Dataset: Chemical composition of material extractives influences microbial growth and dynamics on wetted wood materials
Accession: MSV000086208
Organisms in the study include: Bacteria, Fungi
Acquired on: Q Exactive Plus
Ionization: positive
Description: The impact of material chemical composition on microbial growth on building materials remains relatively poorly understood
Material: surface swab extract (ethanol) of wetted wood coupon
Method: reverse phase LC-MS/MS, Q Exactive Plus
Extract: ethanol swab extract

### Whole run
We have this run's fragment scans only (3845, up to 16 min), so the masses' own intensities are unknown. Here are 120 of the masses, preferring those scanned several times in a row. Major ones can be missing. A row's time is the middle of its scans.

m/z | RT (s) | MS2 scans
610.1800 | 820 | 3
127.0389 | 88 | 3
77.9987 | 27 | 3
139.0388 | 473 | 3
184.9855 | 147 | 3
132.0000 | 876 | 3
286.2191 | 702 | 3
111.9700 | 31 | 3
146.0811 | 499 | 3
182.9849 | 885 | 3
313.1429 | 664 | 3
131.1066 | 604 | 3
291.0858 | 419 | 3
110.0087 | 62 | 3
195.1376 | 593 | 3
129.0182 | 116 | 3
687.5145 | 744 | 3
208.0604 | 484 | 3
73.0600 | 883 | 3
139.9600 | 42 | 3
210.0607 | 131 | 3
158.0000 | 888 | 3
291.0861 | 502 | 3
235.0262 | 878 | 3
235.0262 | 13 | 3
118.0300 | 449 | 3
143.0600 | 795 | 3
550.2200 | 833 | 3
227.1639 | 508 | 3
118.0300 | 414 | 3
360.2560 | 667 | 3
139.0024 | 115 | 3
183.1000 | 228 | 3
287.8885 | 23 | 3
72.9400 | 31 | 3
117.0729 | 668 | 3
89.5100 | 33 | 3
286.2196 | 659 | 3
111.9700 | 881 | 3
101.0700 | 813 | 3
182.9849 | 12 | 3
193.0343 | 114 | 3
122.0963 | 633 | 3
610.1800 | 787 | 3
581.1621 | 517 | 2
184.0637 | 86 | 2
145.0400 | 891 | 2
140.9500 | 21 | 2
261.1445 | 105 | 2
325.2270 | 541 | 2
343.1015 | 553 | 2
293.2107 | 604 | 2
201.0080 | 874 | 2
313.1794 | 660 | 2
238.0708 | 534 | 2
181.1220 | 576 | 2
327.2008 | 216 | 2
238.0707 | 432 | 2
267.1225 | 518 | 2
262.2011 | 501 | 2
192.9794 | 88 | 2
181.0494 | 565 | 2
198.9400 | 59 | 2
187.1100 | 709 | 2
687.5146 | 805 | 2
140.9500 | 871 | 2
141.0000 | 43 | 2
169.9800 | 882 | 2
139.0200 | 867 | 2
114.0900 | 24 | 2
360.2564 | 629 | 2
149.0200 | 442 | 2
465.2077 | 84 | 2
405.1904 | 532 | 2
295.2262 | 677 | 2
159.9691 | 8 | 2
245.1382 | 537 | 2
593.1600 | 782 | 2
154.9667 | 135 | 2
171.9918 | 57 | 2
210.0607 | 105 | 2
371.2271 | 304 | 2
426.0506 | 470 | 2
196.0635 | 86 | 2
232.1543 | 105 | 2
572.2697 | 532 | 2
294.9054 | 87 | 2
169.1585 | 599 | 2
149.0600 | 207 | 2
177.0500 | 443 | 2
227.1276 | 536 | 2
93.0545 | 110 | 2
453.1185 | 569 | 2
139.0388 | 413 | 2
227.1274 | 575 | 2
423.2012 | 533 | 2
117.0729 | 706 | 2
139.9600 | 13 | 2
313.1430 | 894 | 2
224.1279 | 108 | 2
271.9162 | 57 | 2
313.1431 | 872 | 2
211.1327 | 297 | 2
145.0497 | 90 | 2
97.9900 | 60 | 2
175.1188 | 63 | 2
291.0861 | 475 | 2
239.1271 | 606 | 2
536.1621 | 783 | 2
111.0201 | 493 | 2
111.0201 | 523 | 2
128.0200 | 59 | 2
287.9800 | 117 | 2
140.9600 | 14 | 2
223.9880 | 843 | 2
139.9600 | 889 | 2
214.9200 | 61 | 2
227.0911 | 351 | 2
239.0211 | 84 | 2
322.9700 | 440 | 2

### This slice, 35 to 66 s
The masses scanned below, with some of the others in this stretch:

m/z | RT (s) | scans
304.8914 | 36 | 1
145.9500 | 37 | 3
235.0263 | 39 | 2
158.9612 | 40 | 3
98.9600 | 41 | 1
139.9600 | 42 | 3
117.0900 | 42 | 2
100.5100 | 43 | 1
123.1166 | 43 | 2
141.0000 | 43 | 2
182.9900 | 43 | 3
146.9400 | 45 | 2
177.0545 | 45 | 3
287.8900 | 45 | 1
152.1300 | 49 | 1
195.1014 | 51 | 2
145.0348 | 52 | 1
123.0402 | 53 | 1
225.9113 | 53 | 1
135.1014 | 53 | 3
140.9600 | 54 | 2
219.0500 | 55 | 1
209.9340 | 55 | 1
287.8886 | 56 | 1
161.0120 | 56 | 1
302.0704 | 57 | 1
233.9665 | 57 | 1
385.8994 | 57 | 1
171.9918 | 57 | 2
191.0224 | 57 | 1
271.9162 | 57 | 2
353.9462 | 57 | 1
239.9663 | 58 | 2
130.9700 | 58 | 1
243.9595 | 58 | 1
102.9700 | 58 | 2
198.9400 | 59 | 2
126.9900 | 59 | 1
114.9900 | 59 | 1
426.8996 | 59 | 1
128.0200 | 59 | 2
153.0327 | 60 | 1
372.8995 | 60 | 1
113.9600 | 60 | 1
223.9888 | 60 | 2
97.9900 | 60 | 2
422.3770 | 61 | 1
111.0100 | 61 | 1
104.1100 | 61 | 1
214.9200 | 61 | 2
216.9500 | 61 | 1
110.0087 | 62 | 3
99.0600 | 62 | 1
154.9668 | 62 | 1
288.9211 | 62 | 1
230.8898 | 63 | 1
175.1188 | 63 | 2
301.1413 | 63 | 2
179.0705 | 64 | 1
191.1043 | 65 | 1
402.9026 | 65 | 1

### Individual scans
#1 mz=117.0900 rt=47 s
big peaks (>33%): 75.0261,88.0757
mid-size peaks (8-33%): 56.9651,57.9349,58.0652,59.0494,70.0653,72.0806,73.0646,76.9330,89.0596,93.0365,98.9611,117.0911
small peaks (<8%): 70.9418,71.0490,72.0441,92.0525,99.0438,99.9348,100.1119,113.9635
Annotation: Losses from the precursor: C2H4 to 89.0596. Low-mass fragments fit 89.0596 C4H9O2+, 88.0757 C4H10NO+, 70.0653 C4H8N+, 59.0494 C3H7O+, 58.0652 C3H8N+. Possible markers: 89.0596 (polyethylene glycol unit). Formula: undetermined. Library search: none.

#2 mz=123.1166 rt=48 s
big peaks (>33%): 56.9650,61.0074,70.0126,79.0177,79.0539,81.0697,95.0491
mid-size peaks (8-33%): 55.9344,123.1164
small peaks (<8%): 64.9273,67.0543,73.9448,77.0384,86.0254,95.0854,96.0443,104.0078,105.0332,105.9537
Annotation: Losses from the precursor: C3H6 to 81.0697. Tentative composition C9H15+. This spectrum alone may not be enough to confirm it. Much of the strong signal is not assigned to this ion.

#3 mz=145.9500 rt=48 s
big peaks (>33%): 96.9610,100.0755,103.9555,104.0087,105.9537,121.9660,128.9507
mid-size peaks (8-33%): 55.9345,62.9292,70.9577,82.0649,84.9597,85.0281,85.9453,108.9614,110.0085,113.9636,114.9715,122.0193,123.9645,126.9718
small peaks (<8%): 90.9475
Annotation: Likely inorganic or metal-containing ion. Confidence 0.80.

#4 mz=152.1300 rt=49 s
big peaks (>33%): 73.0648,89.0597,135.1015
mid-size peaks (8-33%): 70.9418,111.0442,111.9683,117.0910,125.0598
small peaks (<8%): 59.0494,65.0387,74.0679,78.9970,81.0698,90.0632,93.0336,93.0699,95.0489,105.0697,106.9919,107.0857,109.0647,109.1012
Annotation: Tentatively 2-(2-Ethoxyethoxy)ethanol, CCOCCOCCO or a related isomer (C6H14O3, [M+NH4]+). Confidence 0.51.
Candidates for C6H14O3 [M+NH4]+, with the chance of each:
- 2-(2-Ethoxyethoxy)ethanol, CCOCCOCCO, p=39%
- other, p=61%

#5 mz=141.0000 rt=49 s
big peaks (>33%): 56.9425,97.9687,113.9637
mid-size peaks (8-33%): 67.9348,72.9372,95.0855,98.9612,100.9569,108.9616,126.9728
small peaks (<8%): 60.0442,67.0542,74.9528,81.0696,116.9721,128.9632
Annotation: Likely inorganic or metal-containing ion. Confidence 0.80.

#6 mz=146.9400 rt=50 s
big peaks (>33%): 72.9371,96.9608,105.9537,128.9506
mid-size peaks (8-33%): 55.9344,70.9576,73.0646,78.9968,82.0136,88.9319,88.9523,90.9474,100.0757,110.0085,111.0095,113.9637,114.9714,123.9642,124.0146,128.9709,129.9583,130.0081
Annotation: Likely inorganic or metal-containing ion. Confidence 0.80.

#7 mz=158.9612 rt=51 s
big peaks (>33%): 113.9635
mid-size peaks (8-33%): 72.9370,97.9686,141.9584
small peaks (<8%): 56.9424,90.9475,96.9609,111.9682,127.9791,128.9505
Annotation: Likely inorganic or metal-containing ion. Confidence 0.80.

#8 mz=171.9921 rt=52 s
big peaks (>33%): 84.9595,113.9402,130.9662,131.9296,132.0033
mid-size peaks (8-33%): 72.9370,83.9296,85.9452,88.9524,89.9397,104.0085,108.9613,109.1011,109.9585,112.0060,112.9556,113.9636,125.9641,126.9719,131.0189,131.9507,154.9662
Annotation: Likely inorganic or metal-containing ion. Confidence 0.80.

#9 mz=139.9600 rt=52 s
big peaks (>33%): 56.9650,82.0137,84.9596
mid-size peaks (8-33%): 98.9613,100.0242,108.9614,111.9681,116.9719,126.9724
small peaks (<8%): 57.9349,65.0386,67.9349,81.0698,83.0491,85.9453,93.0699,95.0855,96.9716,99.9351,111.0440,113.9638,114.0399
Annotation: Likely inorganic or metal-containing ion. Confidence 0.80.

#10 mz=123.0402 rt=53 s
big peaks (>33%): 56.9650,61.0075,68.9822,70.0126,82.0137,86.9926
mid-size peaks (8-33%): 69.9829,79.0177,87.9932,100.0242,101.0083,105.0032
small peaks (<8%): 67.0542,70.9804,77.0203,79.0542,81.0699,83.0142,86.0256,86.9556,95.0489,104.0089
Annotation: Tentative composition C5H8NaO2+. This ion alone may not settle the call. Much of the strong signal is not assigned to this ion.

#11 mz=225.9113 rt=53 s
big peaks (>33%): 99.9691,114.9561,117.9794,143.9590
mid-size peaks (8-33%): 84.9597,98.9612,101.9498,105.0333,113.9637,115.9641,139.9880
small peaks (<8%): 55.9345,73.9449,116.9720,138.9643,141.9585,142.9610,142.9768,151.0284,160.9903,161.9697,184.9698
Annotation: Likely inorganic or metal-containing ion. Confidence 0.80.

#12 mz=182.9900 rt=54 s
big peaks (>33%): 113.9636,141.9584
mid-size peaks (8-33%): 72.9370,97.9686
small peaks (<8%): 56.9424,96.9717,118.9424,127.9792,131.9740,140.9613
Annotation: Likely inorganic or metal-containing ion. Confidence 0.80.

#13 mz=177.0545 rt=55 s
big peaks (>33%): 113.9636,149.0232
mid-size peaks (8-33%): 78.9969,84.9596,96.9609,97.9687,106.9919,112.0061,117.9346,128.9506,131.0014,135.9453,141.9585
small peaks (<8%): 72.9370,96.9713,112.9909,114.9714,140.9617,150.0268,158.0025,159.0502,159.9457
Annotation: Losses from the precursor: C2H4 to 149.0232. Tentatively Monoethyl phthalate, CCOC(=O)c1ccccc1C(=O)O (C10H10O4, [M+H-H2O]+). Much of the strong signal is not assigned to this ion.

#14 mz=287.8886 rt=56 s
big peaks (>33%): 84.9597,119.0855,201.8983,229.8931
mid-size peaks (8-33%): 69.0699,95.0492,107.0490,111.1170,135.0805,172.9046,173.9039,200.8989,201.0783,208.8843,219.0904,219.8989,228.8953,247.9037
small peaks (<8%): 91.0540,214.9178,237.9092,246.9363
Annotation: Likely inorganic or metal-containing ion. Confidence 0.80.

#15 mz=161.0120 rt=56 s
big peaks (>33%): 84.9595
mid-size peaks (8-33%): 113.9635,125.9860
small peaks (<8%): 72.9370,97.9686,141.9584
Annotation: Likely inorganic or metal-containing ion. Confidence 0.80.

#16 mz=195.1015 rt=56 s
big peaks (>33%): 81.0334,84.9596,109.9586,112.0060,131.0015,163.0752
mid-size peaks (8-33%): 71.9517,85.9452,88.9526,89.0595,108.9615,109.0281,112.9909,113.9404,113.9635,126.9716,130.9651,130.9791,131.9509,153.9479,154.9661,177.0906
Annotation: Losses from the precursor: H2O to 177.0906, CH4O to 163.0752. Likely formula C11H14O3 ([M+H]+, ion C11H15O3+). Much of the strong signal is not assigned to this ion.

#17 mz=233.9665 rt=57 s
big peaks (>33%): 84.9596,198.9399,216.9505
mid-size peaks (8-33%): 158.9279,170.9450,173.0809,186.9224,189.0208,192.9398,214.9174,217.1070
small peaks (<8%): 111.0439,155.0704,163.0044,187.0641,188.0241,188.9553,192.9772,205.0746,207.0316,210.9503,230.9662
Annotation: Likely inorganic or metal-containing ion. Confidence 0.80.

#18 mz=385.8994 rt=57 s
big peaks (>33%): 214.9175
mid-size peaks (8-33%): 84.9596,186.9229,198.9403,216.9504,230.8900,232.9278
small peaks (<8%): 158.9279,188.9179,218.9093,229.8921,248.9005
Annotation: Likely inorganic or metal-containing ion. Confidence 0.80.

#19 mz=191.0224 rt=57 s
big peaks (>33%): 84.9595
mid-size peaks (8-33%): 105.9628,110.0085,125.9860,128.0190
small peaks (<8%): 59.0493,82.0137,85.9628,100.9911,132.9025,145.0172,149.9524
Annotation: Probably not a sample metabolite as such: calcium adduct ion, CaC5H11O5+. Confidence 0.63.

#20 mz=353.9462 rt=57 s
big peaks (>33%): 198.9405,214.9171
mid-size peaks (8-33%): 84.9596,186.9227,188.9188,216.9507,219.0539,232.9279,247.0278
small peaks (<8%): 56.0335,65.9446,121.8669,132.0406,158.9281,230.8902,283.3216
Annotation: Likely inorganic or metal-containing ion. Confidence 0.80.

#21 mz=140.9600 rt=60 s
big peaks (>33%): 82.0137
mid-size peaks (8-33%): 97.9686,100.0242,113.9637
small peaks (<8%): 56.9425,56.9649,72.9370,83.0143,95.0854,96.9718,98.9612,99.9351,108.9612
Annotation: Likely inorganic or metal-containing ion. This scan alone may not settle the call. Confidence 0.57.

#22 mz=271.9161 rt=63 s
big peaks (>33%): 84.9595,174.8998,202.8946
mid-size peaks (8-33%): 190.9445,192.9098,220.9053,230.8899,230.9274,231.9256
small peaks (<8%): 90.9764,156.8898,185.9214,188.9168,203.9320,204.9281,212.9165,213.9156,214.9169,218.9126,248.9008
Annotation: Likely inorganic or metal-containing ion. Confidence 0.80.

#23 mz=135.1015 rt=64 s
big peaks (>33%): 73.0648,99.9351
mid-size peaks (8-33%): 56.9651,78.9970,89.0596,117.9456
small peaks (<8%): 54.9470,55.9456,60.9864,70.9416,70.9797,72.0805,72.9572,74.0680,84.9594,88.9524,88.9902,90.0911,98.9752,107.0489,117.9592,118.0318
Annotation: Losses from the precursor: C2H6O to 89.0596. Likely 2-(2-Ethoxyethoxy)ethanol, CCOCCOCCO (C6H14O3, [M+H]+). Confidence 0.77.
Candidates for C6H14O3 [M+H]+, with the chance of each:
- 2-(2-Ethoxyethoxy)ethanol, CCOCCOCCO, p=77%
- other, p=23%

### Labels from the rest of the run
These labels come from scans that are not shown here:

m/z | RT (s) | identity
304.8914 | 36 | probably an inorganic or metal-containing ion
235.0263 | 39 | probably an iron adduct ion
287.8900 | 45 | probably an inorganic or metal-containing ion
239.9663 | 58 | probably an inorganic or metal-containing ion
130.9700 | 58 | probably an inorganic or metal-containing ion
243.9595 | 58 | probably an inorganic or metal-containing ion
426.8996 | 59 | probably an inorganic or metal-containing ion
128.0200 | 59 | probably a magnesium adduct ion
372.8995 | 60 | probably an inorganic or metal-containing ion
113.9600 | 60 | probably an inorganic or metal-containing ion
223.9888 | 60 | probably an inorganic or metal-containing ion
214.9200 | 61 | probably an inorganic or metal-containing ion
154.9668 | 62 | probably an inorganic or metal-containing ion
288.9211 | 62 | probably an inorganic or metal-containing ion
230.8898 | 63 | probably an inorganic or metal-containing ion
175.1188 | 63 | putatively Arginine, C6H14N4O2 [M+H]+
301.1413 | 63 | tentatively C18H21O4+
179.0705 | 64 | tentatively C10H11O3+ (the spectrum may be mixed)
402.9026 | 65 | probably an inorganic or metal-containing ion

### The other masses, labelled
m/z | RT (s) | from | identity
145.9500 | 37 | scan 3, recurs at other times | probably an inorganic or metal-containing ion (perhaps background, or a peak's tail)
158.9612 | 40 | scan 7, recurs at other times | probably an inorganic or metal-containing ion (perhaps background, or a peak's tail)
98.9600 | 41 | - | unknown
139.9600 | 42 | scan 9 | probably an inorganic or metal-containing ion
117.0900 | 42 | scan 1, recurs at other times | unknown (perhaps background, or a peak's tail)
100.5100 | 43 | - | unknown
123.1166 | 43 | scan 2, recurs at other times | tentatively C9H15+ (the spectrum may be mixed) (perhaps background, or a peak's tail)
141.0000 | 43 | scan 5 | probably an inorganic or metal-containing ion
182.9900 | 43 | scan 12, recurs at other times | probably an inorganic or metal-containing ion (perhaps background, or a peak's tail)
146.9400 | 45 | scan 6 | probably an inorganic or metal-containing ion
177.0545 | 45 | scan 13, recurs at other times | tentatively Monoethyl phthalate, C10H10O4 [M+H-H2O]+ (the spectrum may be mixed), usually a lab contaminant (perhaps background, or a peak's tail)
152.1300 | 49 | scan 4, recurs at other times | tentatively 2-(2-Ethoxyethoxy)ethanol or an isomer, C6H14O3 [M+NH4]+, usually a lab contaminant (perhaps background, or a peak's tail)
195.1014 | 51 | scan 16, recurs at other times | probably C11H14O3 [M+H]+ (the spectrum may be mixed) (perhaps background, or a peak's tail)
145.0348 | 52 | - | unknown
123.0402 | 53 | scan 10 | tentatively C5H8NaO2+ (the spectrum may be mixed)
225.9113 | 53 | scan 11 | probably an inorganic or metal-containing ion
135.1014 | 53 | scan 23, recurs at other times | likely 2-(2-Ethoxyethoxy)ethanol, C6H14O3 [M+H]+, usually a lab contaminant (perhaps background, or a peak's tail)
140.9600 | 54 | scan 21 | probably an inorganic or metal-containing ion
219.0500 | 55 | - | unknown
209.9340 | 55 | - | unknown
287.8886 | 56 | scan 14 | probably an inorganic or metal-containing ion
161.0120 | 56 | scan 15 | probably an inorganic or metal-containing ion
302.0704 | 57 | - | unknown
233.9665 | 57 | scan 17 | probably an inorganic or metal-containing ion
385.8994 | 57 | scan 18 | probably an inorganic or metal-containing ion
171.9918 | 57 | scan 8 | probably an inorganic or metal-containing ion
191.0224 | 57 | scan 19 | probably a calcium adduct ion
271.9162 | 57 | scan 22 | probably an inorganic or metal-containing ion
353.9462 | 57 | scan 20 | probably an inorganic or metal-containing ion
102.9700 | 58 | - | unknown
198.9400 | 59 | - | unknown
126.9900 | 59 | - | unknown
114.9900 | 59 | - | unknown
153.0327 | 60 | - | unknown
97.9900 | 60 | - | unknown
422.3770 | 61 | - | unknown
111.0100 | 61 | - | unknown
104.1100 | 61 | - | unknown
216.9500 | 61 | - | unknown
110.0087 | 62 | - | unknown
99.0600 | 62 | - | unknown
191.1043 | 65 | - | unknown